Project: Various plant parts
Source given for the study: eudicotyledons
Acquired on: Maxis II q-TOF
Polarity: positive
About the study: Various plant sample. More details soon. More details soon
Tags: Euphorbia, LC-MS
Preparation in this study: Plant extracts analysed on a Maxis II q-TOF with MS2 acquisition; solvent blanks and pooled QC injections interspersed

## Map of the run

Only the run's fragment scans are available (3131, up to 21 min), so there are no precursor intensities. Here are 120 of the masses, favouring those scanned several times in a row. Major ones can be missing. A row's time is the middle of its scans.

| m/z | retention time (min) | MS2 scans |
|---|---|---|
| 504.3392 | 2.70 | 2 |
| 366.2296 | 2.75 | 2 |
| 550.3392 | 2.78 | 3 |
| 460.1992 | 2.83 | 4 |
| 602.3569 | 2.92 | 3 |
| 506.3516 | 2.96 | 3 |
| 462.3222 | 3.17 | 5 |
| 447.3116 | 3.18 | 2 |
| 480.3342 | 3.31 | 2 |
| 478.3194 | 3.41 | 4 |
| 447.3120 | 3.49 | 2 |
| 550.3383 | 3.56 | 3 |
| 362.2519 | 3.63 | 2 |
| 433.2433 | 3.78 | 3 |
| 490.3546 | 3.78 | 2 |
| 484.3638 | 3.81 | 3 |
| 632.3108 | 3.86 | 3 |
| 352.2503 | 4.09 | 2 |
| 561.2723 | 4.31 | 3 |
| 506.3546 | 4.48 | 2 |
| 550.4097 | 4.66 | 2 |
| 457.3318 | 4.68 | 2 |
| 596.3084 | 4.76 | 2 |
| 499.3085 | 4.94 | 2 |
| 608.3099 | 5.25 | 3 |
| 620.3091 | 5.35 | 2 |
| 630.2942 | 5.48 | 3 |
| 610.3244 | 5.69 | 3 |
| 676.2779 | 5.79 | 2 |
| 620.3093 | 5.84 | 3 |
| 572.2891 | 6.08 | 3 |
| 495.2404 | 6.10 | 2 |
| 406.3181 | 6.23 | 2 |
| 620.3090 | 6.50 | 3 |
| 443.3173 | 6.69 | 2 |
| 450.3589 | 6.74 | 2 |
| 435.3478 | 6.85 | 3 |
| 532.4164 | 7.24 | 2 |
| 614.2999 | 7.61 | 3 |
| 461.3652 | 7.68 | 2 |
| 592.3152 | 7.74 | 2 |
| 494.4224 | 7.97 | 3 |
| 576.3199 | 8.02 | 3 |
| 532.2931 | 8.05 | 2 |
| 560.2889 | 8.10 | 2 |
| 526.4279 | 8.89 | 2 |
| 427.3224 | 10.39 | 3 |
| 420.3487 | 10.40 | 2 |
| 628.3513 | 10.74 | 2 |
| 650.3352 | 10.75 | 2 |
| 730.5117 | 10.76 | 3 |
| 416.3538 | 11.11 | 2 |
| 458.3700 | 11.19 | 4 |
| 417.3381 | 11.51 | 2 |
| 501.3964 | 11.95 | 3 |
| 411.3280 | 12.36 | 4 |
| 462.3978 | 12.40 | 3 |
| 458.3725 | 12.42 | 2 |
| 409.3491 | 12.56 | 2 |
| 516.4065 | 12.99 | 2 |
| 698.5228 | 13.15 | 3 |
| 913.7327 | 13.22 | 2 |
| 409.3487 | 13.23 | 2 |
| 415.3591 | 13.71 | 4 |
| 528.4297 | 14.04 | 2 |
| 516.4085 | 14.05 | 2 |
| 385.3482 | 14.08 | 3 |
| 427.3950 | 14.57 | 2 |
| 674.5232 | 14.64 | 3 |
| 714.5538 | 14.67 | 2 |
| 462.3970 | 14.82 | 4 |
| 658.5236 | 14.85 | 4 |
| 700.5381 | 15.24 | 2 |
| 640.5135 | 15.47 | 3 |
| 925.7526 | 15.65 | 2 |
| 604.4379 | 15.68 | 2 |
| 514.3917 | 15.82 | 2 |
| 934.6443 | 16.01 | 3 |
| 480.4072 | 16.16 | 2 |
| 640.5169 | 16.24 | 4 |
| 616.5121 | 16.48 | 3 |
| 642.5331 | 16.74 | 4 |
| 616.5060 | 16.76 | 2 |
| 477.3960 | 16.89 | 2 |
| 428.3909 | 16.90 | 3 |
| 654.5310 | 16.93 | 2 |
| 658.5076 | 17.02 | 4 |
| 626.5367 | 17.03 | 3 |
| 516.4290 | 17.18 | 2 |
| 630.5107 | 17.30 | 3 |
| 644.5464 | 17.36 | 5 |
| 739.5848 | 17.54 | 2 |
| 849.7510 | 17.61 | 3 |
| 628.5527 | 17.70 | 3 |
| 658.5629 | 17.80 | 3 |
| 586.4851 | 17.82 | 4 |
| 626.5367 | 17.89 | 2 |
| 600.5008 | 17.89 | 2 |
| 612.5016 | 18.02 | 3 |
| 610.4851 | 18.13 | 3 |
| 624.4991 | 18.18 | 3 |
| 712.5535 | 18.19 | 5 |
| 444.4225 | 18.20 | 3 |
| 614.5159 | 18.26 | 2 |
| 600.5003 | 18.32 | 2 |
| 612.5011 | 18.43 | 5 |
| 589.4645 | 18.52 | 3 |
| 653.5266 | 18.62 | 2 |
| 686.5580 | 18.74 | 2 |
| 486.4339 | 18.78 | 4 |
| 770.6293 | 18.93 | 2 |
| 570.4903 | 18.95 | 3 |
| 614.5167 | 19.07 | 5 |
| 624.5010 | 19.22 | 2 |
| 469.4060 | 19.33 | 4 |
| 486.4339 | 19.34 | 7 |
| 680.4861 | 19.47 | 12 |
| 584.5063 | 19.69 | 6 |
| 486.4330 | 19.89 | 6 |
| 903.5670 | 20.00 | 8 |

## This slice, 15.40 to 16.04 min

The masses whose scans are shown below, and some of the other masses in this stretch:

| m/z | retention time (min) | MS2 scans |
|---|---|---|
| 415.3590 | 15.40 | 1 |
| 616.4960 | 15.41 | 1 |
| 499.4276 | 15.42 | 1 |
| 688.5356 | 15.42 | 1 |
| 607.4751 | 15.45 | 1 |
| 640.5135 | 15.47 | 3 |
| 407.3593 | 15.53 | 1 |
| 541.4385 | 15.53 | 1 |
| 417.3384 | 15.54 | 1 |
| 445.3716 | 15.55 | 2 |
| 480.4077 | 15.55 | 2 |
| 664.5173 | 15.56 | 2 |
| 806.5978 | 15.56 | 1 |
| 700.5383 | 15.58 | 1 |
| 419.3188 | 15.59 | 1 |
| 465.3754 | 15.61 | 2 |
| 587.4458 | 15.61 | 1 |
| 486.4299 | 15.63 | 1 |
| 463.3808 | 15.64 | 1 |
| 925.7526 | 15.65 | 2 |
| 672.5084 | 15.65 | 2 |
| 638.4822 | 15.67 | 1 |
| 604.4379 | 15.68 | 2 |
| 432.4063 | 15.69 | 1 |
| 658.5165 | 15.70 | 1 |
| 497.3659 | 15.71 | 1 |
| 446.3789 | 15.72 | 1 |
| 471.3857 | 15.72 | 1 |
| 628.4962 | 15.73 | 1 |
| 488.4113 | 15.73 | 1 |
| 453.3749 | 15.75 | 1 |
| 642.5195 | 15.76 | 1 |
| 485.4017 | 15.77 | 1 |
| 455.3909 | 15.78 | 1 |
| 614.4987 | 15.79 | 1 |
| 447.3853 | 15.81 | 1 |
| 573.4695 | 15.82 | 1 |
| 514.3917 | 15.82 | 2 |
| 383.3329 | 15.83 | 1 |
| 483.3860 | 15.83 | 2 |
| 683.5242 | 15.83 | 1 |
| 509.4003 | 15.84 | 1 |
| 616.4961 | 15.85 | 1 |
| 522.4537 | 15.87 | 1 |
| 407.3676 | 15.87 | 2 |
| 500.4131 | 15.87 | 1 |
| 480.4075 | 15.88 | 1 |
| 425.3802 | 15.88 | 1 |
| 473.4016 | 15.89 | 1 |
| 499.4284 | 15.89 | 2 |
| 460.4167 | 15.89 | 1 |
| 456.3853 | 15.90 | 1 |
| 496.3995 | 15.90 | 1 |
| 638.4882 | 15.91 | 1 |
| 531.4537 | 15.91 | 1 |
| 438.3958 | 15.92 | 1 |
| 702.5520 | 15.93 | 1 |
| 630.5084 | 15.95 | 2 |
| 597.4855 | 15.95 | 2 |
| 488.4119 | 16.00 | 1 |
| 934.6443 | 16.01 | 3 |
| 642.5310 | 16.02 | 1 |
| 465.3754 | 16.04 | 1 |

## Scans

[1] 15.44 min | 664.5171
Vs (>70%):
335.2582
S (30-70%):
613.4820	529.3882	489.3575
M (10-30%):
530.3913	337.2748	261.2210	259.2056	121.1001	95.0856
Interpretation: Tentative composition C37H71NNaO7+. This ion alone may not settle the call.
Peaks: 95.0856 C7H11+ | 259.2056 C18H27O+ | 261.2210 C18H29O+ | 335.2582 C21H35O3+ | 337.2748 C21H37O3+ | 489.3575 C28H50NaO5+ (loss of C9H21NO2)

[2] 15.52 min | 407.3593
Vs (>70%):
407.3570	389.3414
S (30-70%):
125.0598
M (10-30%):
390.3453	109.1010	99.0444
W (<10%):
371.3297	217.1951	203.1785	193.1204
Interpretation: By mass alone: 109.1010 C8H13+, 99.0444 C5H7O2+. No confident formula. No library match.

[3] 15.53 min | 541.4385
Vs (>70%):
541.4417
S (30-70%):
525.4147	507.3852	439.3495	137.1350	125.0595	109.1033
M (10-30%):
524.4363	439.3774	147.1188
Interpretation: No confident formula. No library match.

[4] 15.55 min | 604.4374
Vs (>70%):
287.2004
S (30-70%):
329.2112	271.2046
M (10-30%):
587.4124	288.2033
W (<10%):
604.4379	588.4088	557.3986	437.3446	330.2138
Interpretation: Tentative formulas, best first: C31H62N3O6S+ 0.18. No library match.

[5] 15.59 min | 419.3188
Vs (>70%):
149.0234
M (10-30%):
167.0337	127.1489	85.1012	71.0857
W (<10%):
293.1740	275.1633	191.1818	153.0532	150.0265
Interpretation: Tentatively Diisononyl phthalate, CC(C)CCCCCCOC(=O)c1ccccc1C(=O)OCCCCCCC(C)C or a related isomer (C26H42O4, [M+H]+). Class: Benzene and substituted derivatives.
Peaks: 71.0857 C5H11+ | 85.1012 C6H13+ | 127.1489 C9H19+ | 149.0234 C8H5O3+ | 167.0337 C8H7O4+ | 275.1633 C17H23O3+ (loss of C9H20O) | 293.1740 C17H25O4+ (loss of C9H18)

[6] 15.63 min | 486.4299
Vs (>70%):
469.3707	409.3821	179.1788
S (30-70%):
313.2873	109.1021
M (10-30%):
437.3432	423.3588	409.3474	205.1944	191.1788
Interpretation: Tentative composition C32H56NO2+. This scan alone may not settle the call.
Peaks: 109.1021 C8H13+ | 179.1788 C13H23+ | 205.1944 C15H25+ | 313.2873 C23H37+ (loss of C9H19NO2) | 409.3474 C29H45O+ | 409.3821 C30H49+ (loss of C2H7NO2)
Structure candidates for C32H52O2 [M+NH4]+, most likely first: lupeol acetate, C=C(C)C1CCC2(C)CCC3(C)C(CCC4C5(C)CCC(OC(C)=O)C(C)(C)C5CCC43C)C12 (0.14) | taraxasterol acetate, C=C1CCC2(C)CCC3(C)C(CCC4C5(C)CCC(OC(C)=O)C(C)(C)C5CCC43C)C2C1C (0.08) | Germanicol acetate, CC(=O)OC1CCC2(C)C(CCC3(C)C2CCC2C4=CC(C)(C)CCC4(C)CCC23C)C1(C)C (0.06) | something else (0.72)

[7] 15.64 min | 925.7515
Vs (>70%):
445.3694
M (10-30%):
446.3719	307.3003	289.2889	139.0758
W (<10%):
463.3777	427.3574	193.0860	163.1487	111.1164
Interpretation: The ion is C58H101O8+.
Peaks: 139.0758 C8H11O2+ | 193.0860 C11H13O3+ | 289.2889 C21H37+ | 307.3003 C21H39O+ | 427.3574 C29H47O2+ | 445.3694 C29H49O3+ | 463.3777 C29H51O4+

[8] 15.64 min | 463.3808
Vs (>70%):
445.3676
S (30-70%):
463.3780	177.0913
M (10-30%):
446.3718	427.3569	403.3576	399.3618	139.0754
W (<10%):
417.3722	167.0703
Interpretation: C29H51O4+; most likely C29H50O4 as [M+H]+. No structure assigned.
Peaks: 139.0754 C8H11O2+ | 167.0703 C9H11O3+ | 177.0913 C11H13O2+ | 399.3618 C28H47O+ (loss of CH2O2 + H2O) | 403.3576 C27H47O2+ (loss of C2H4O2) | 417.3722 C28H49O2+ (loss of CH2O2) | 427.3569 C29H47O2+ (loss of 2 H2O) | 445.3676 C29H49O3+ (loss of H2O) | 463.3780 precursor
Structure candidates for C29H50O4 [M+H]+, most likely first: CC1=C(C)C(=O)C2(CCC(C)(O)CCCC(C)CCCC(C)CCCC(C)C)OC2(C)C1=O (0.12) | Alpha-Tocospiro A, CC(=O)C1(O)C(C)=C(C)C(=O)C12CCC(C)(CCCC(C)CCCC(C)CCCC(C)C)O2 (0.11) | CC1=C(CCC(C)(O)CCCC(C)CCCC(C)CCCC(C)C)C(=O)C2(C)OC2(C)C1=O (0.11) | CC(=O)C12OC(C)(CCCC(C)CCCC(C)CCCC(C)C)CCC1(O)C(=O)C(C)=C2C (0.05) | CC1=C2CCC(C)(CCCC(C)CCCC(C)CCCC(C)C)OC23OC3(C)C(C)(O)C1=O (0.03) | something else (0.58)

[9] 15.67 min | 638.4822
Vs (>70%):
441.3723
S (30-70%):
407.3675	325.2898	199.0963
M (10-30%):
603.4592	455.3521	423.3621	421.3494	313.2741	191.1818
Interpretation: Tentative composition C40H64NO5+.
Peaks: 199.0963 C10H15O4+ | 313.2741 C19H37O3+ | 325.2898 C24H37+ | 407.3675 C30H47+ | 423.3621 C30H47O+ | 441.3723 C30H49O2+ (loss of C10H15NO3) | 455.3521 C30H47O3+ (loss of C10H17NO2)

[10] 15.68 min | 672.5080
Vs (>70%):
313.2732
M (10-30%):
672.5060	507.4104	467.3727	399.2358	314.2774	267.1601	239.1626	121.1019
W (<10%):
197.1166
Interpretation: No confident formula. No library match.

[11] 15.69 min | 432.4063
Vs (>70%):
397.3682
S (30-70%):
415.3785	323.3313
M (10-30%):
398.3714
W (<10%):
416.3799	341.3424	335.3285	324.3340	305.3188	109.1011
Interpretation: Likely the lipid MG 22:0 (C25H50O4, [M+NH4]+).
Peaks: 109.1011 C8H13+ | 305.3188 C22H41+ | 323.3313 C22H43O+ | 341.3424 C22H45O2+ (loss of C3H9NO2) | 397.3682 C25H49O3+ (loss of H2O + NH3) | 415.3785 C25H51O4+ (loss of NH3)

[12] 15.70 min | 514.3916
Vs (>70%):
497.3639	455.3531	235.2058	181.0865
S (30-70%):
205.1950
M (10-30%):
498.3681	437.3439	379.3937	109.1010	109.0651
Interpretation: Precursor ion composition C32H52NO4+; no structure assigned.
Peaks: 109.0651 C7H9O+ | 109.1010 C8H13+ | 181.0865 C10H13O3+ | 205.1950 C15H25+ | 235.2058 C16H27O+ | 437.3439 C30H45O2+ (loss of C2H7NO2) | 455.3531 C30H47O3+ (loss of C2H5NO) | 497.3639 C32H49O4+ (loss of NH3)

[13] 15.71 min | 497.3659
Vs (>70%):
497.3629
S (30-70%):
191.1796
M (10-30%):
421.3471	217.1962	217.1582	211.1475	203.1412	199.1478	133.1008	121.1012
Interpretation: Tentative formulas, best first: C32H49O4+ 0.58. If C32H49O4+: fragments: 421.3471 C30H45O+, 217.1962 C16H25+, 217.1582 C15H21O+, 211.1475 C16H19+, 199.1478 C15H19+. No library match. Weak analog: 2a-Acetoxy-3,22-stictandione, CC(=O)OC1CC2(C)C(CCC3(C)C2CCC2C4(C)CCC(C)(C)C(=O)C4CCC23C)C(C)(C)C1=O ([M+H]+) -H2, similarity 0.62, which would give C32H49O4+.

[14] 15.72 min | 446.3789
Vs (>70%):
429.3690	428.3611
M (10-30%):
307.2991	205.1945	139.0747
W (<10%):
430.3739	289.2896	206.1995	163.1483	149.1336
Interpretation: No confident formula. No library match.

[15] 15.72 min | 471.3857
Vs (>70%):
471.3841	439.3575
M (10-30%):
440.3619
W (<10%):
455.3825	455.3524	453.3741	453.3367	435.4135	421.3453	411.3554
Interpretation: Tentative composition C31H51O3+.
Peaks: 439.3575 C30H47O2+ (loss of CH4O) | 453.3741 C31H49O2+ (loss of H2O) | 455.3524 C30H47O3+ (loss of CH4) | 471.3841 precursor

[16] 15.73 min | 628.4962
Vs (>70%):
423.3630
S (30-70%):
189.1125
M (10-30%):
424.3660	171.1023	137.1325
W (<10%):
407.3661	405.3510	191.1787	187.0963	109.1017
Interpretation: C39H66NO5+; most likely C39H62O5 as [M+NH4]+. No structure assigned. Class: Prenol lipids.
Peaks: 109.1017 C8H13+ | 137.1325 C10H17+ | 171.1023 C9H15O3+ | 187.0963 C9H15O4+ | 189.1125 C9H17O4+ | 405.3510 C30H45+ | 407.3661 C30H47+ | 423.3630 C30H47O+

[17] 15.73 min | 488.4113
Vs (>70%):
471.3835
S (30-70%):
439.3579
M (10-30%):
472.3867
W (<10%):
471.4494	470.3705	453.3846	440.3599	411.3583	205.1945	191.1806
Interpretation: Tentative composition C31H54NO3+. This scan alone may not settle the call.
Peaks: 439.3579 C30H47O2+ | 471.3835 C31H51O3+ (loss of NH3)

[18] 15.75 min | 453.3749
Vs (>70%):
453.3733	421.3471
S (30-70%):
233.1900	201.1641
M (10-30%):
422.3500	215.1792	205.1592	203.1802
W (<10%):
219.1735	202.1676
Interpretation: The ion is C31H49O2+.
Peaks: 201.1641 C15H21+ | 205.1592 C14H21O+ | 215.1792 C16H23+ | 219.1735 C15H23O+ | 233.1900 C16H25O+ | 421.3471 C30H45O+ (loss of CH4O) | 453.3733 precursor

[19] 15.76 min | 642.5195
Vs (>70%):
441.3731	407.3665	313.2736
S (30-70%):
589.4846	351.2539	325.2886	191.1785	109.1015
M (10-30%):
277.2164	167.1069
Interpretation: By mass alone: 109.1015 C8H13+. No confident formula. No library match.

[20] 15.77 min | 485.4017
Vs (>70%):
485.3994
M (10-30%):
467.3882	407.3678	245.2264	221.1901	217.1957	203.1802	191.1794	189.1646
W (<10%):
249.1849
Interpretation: C32H53O3+; most likely C32H52O3 as [M+H]+. No structure assigned. Class: Prenol lipids.
Peaks: 217.1957 C16H25+ | 221.1901 C15H25O+ | 245.2264 C18H29+ | 249.1849 C16H25O2+ | 407.3678 C30H47+ (loss of C2H6O3) | 467.3882 C32H51O2+ (loss of H2O) | 485.3994 precursor

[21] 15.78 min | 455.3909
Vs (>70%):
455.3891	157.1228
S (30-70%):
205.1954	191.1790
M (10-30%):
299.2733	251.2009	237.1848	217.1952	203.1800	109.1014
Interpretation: The ion is C31H51O2+.
Peaks: 109.1014 C8H13+ | 157.1228 C9H17O2+ | 205.1954 C15H25+ | 217.1952 C16H25+ | 237.1848 C15H25O2+ | 251.2009 C16H27O2+ | 299.2733 C22H35+ (loss of C9H16O2) | 455.3891 precursor

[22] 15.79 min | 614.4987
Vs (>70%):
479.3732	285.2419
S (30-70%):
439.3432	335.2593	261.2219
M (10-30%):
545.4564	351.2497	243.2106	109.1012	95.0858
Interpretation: Tentative composition C35H68NO7+. This scan alone may not settle the call.
Peaks: 95.0858 C7H11+ | 109.1012 C8H13+ | 243.2106 C18H27+ | 261.2219 C18H29O+ | 285.2419 C17H33O3+ | 335.2593 C21H35O3+ | 439.3432 C26H47O5+ (loss of C9H21NO2)

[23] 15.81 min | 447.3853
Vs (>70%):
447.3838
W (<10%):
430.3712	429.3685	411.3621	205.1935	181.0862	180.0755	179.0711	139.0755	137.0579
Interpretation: Tentative composition C29H51O3+.

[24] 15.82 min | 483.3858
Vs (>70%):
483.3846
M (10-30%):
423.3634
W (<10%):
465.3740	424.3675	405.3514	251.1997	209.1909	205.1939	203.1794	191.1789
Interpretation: C32H51O3+; most likely C32H50O3 as [M+H]+. No structure assigned.
Peaks: 205.1939 C15H25+ | 209.1909 C14H25O+ | 251.1997 C16H27O2+ | 405.3514 C30H45+ (loss of C2H6O3) | 423.3634 C30H47O+ (loss of C2H4O2) | 465.3740 C32H49O2+ (loss of H2O) | 483.3846 precursor

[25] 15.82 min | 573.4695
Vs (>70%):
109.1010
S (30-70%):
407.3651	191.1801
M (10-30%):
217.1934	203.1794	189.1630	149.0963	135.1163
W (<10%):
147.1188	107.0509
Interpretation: C40H61O2+; most likely C40H60O2 as [M+H]+. No structure assigned.
Peaks: 109.1010 C8H13+ | 149.0963 C10H13O+ | 407.3651 C30H47+ (loss of C10H14O2)

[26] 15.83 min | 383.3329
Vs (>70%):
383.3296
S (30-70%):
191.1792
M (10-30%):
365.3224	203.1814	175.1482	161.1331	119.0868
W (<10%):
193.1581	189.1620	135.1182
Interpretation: The ion is C27H43O+.
Peaks: 193.1581 C13H21O+ (loss of C14H22) | 365.3224 C27H41+ (loss of H2O) | 383.3296 precursor

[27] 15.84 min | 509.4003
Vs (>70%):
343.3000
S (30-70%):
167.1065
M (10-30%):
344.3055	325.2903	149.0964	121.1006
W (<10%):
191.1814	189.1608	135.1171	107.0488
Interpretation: Tentative composition C34H53O3+.
Peaks: 107.0488 C7H7O+ | 149.0964 C10H13O+ | 167.1065 C10H15O2+ | 325.2903 C24H37+ (loss of C10H16O3) | 343.3000 C24H39O+ (loss of C10H14O2)

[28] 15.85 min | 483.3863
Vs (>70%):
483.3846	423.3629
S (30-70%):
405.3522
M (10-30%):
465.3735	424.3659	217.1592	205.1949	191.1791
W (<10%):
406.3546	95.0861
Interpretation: C32H51O3+; most likely C32H50O3 as [M+H]+. No structure assigned. Class: Prenol lipids.
Peaks: 95.0861 C7H11+ | 205.1949 C15H25+ | 217.1592 C15H21O+ | 405.3522 C30H45+ (loss of C2H6O3) | 423.3629 C30H47O+ (loss of C2H4O2) | 465.3735 C32H49O2+ (loss of H2O) | 483.3846 precursor

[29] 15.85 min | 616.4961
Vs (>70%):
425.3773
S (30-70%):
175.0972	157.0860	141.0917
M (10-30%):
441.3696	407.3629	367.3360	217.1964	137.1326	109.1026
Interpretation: Tentative composition C38H66NO5+.
Peaks: 137.1326 C10H17+ | 141.0917 C8H13O2+ | 157.0860 C8H13O3+ | 175.0972 C8H15O4+ | 367.3360 C27H43+ | 425.3773 C30H49O+ (loss of C8H17NO4)

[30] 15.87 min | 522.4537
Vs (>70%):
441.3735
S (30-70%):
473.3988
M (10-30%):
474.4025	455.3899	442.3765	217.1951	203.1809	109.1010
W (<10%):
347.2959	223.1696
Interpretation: Tentative composition C32H60NO4+.
Peaks: 109.1010 C8H13+ | 217.1951 C16H25+ | 223.1696 C14H23O2+ | 347.2959 C23H39O2+ (loss of C9H21NO2) | 441.3735 C30H49O2+ | 455.3899 C31H51O2+ | 473.3988 C31H53O3+

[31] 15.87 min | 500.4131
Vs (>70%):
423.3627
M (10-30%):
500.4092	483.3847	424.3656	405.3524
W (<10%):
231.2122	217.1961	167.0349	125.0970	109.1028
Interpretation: C32H54NO3+; most likely C32H50O3 as [M+NH4]+. No structure assigned.
Peaks: 125.0970 C8H13O+ | 217.1961 C16H25+ | 405.3524 C30H45+ | 423.3627 C30H47O+ (loss of C2H7NO2) | 483.3847 C32H51O3+ (loss of NH3) | 500.4092 precursor

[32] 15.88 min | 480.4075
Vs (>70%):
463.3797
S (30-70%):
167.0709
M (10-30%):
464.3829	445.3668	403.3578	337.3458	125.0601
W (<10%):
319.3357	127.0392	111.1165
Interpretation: The ion is C29H54NO4+.
Peaks: 111.1165 C8H15+ | 125.0601 C7H9O2+ | 127.0392 C6H7O3+ | 167.0709 C9H11O3+ | 319.3357 C23H43+ (loss of C6H11NO4) | 337.3458 C23H45O+ (loss of C6H9NO3) | 403.3578 C27H47O2+ (loss of C2H7NO2) | 445.3668 C29H49O3+ (loss of H2O + NH3) | 463.3797 C29H51O4+ (loss of NH3)

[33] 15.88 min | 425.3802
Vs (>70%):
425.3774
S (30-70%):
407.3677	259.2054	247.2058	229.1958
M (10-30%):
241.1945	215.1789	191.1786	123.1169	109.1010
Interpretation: The ion is C30H49O+.
Peaks: 109.1010 C8H13+ | 215.1789 C16H23+ | 229.1958 C17H25+ (loss of C13H24O) | 241.1945 C18H25+ (loss of C12H24O) | 247.2058 C17H27O+ (loss of C13H22) | 259.2054 C18H27O+ (loss of C12H22) | 407.3677 C30H47+ (loss of H2O) | 425.3774 precursor

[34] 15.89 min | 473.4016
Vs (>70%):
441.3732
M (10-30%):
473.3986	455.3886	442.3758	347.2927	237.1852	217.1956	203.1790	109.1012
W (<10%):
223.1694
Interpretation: The ion is C31H53O3+.
Peaks: 109.1012 C8H13+ | 217.1956 C16H25+ | 223.1694 C14H23O2+ | 237.1852 C15H25O2+ | 347.2927 C23H39O2+ (loss of C8H14O) | 441.3732 C30H49O2+ (loss of CH4O) | 455.3886 C31H51O2+ (loss of H2O) | 473.3986 precursor

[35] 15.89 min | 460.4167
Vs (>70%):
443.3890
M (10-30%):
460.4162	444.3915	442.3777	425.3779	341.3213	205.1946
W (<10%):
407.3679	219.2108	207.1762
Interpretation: C30H54NO2+; most likely C30H50O2 as [M+NH4]+. No structure assigned.
Peaks: 205.1946 C15H25+ | 219.2108 C16H27+ | 341.3213 C25H41+ (loss of C5H13NO2) | 407.3679 C30H47+ (loss of 2 H2O + NH3) | 425.3779 C30H49O+ (loss of H2O + NH3) | 443.3890 C30H51O2+ (loss of NH3) | 460.4162 precursor

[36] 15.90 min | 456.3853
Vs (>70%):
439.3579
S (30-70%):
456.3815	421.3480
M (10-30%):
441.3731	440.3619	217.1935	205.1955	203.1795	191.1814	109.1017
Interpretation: C30H50NO2+; most likely C30H46O2 as [M+NH4]+. No structure assigned.
Peaks: 109.1017 C8H13+ | 205.1955 C15H25+ | 421.3480 C30H45O+ (loss of H2O + NH3) | 439.3579 C30H47O2+ (loss of NH3) | 456.3815 precursor

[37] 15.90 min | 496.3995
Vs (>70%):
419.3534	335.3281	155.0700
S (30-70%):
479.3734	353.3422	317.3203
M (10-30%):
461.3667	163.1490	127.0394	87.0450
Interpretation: C29H54NO5+; most likely C29H50O5 as [M+NH4]+. No structure assigned.
Peaks: 87.0450 C4H7O2+ | 127.0394 C6H7O3+ | 155.0700 C8H11O3+ | 317.3203 C23H41+ (loss of C6H13NO5) | 353.3422 C23H45O2+ (loss of C6H9NO3) | 419.3534 C27H47O3+ (loss of C2H7NO2) | 479.3734 C29H51O5+ (loss of NH3)

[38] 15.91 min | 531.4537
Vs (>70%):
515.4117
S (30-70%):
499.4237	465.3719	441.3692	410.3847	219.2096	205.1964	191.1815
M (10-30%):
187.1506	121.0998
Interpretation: Tentative composition C33H59N2O3+.

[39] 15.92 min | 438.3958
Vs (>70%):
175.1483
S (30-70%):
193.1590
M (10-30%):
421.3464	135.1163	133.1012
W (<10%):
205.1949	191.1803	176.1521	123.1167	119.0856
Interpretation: C27H52NO3+; most likely C27H48O3 as [M+NH4]+. No structure assigned.
Peaks: 119.0856 C9H11+ | 193.1590 C13H21O+ | 205.1949 C15H25+

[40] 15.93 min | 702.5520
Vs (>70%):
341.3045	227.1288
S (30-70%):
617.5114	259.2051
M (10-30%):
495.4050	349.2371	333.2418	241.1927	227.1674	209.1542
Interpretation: No confident formula. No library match.

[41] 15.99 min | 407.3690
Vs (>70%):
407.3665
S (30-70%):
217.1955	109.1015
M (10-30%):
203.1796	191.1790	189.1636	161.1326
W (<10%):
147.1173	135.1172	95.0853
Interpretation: The ion is C30H47+.
Peaks: 95.0853 C7H11+ | 109.1015 C8H13+ | 147.1173 C11H15+ | 217.1955 C16H25+ (loss of C14H22) | 407.3665 precursor
Structure candidates for C30H50O2 [M+H-2H2O]+, most likely first: Betulin, C=C(C)C1CCC2(CO)CCC3(C)C(CCC4C5(C)CCC(O)C(C)(C)C5CCC43C)C12 (0.13) | something else (0.87)

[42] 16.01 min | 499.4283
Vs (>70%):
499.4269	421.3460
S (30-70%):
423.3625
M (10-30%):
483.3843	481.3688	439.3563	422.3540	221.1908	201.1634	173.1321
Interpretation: The ion is C32H55N2O2+. This ion alone may not settle the call.
Peaks: 173.1321 C13H17+ | 201.1634 C15H21+ | 221.1908 C15H25O+ | 421.3460 C30H45O+ | 422.3540 C30H46O+• | 423.3625 C30H47O+ (loss of C2H8N2O) | 439.3563 C30H47O2+ (loss of C2H8N2) | 499.4269 precursor

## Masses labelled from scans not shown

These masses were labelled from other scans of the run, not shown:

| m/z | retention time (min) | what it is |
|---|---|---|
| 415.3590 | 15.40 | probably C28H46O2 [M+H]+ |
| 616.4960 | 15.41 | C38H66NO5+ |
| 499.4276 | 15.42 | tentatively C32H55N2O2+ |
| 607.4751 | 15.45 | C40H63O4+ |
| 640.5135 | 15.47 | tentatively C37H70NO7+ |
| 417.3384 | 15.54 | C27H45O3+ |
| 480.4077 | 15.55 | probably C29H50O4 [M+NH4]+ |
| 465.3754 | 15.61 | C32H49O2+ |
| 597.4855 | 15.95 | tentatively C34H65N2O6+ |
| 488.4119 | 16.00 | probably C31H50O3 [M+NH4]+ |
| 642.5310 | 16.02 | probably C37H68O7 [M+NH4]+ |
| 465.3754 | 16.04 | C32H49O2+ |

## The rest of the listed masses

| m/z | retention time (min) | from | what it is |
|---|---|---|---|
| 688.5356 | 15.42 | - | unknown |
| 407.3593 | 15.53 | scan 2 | unknown |
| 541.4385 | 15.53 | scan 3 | unknown |
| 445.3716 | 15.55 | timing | probably [M+H-H2O]+ of the molecule that gives 480.4077 (C29H50O4) |
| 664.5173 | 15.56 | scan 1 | tentatively C37H71NNaO7+ |
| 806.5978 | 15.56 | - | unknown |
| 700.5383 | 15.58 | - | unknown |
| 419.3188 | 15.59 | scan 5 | tentatively Diisononyl phthalate or an isomer, C26H42O4 [M+H]+, usually a lab contaminant |
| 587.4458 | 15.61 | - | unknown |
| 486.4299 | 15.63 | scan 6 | tentatively C32H56NO2+ |
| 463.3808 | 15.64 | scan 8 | probably C29H50O4 [M+H]+ |
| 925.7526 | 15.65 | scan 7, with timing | probably [2M+H]+ of the molecule that gives 463.3808 (C29H50O4) |
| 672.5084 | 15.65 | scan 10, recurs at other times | unknown (perhaps background, or a peak's tail) |
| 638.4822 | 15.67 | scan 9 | tentatively C40H64NO5+ |
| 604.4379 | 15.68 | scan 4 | unknown |
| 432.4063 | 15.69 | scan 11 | likely MG 22:0, C25H50O4 [M+NH4]+ |
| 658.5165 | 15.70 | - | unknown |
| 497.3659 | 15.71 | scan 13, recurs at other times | unknown (perhaps background, or a peak's tail) |
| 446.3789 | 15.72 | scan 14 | unknown |
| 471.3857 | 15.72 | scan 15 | tentatively C31H51O3+ |
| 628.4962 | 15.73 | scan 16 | probably C39H62O5 [M+NH4]+ |
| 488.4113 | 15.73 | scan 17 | tentatively C31H54NO3+ |
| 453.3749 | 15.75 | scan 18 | C31H49O2+ |
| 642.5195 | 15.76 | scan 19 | unknown |
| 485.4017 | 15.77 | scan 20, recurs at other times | probably C32H52O3 [M+H]+ (perhaps background, or a peak's tail) |
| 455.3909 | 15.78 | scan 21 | C31H51O2+ |
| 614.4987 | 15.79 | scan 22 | tentatively C35H68NO7+ |
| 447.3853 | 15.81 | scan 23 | tentatively C29H51O3+ |
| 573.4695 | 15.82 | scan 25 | probably C40H60O2 [M+H]+ |
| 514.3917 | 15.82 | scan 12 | C32H52NO4+ |
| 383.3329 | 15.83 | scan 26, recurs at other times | C27H43O+ (perhaps background, or a peak's tail) |
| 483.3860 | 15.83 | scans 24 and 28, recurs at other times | probably C32H50O3 [M+H]+ (perhaps background, or a peak's tail) |
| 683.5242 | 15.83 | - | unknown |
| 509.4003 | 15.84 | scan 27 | tentatively C34H53O3+ |
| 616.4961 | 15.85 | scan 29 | tentatively C38H66NO5+ |
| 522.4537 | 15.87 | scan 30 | tentatively C32H60NO4+ |
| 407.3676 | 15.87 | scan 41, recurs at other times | C30H47+ (perhaps background, or a peak's tail) |
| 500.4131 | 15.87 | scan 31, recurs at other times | probably C32H50O3 [M+NH4]+ (perhaps background, or a peak's tail) |
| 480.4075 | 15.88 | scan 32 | C29H54NO4+ |
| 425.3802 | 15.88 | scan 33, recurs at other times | C30H49O+ (perhaps background, or a peak's tail) |
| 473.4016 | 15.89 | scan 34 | C31H53O3+ |
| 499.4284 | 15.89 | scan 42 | probably C32H55N2O2+ |
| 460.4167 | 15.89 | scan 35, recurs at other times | probably C30H50O2 [M+NH4]+ (perhaps background, or a peak's tail) |
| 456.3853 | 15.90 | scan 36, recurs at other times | probably C30H46O2 [M+NH4]+ (perhaps background, or a peak's tail) |
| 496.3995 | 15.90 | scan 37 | probably C29H50O5 [M+NH4]+ |
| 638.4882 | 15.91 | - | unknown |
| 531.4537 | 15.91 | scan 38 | tentatively C33H59N2O3+ |
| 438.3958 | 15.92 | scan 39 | probably C27H48O3 [M+NH4]+ |
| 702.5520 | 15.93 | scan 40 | unknown |
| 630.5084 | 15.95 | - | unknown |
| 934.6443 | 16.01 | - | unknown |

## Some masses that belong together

- At 15.55 min, 2 masses probably come from one molecule, C29H50O4: 480.4077 [M+NH4]+ and 445.3716 [M+H-H2O]+.
- At 15.64 min, 2 masses probably come from one molecule, C29H50O4: 463.3808 [M+H]+ and 925.7526 [2M+H]+.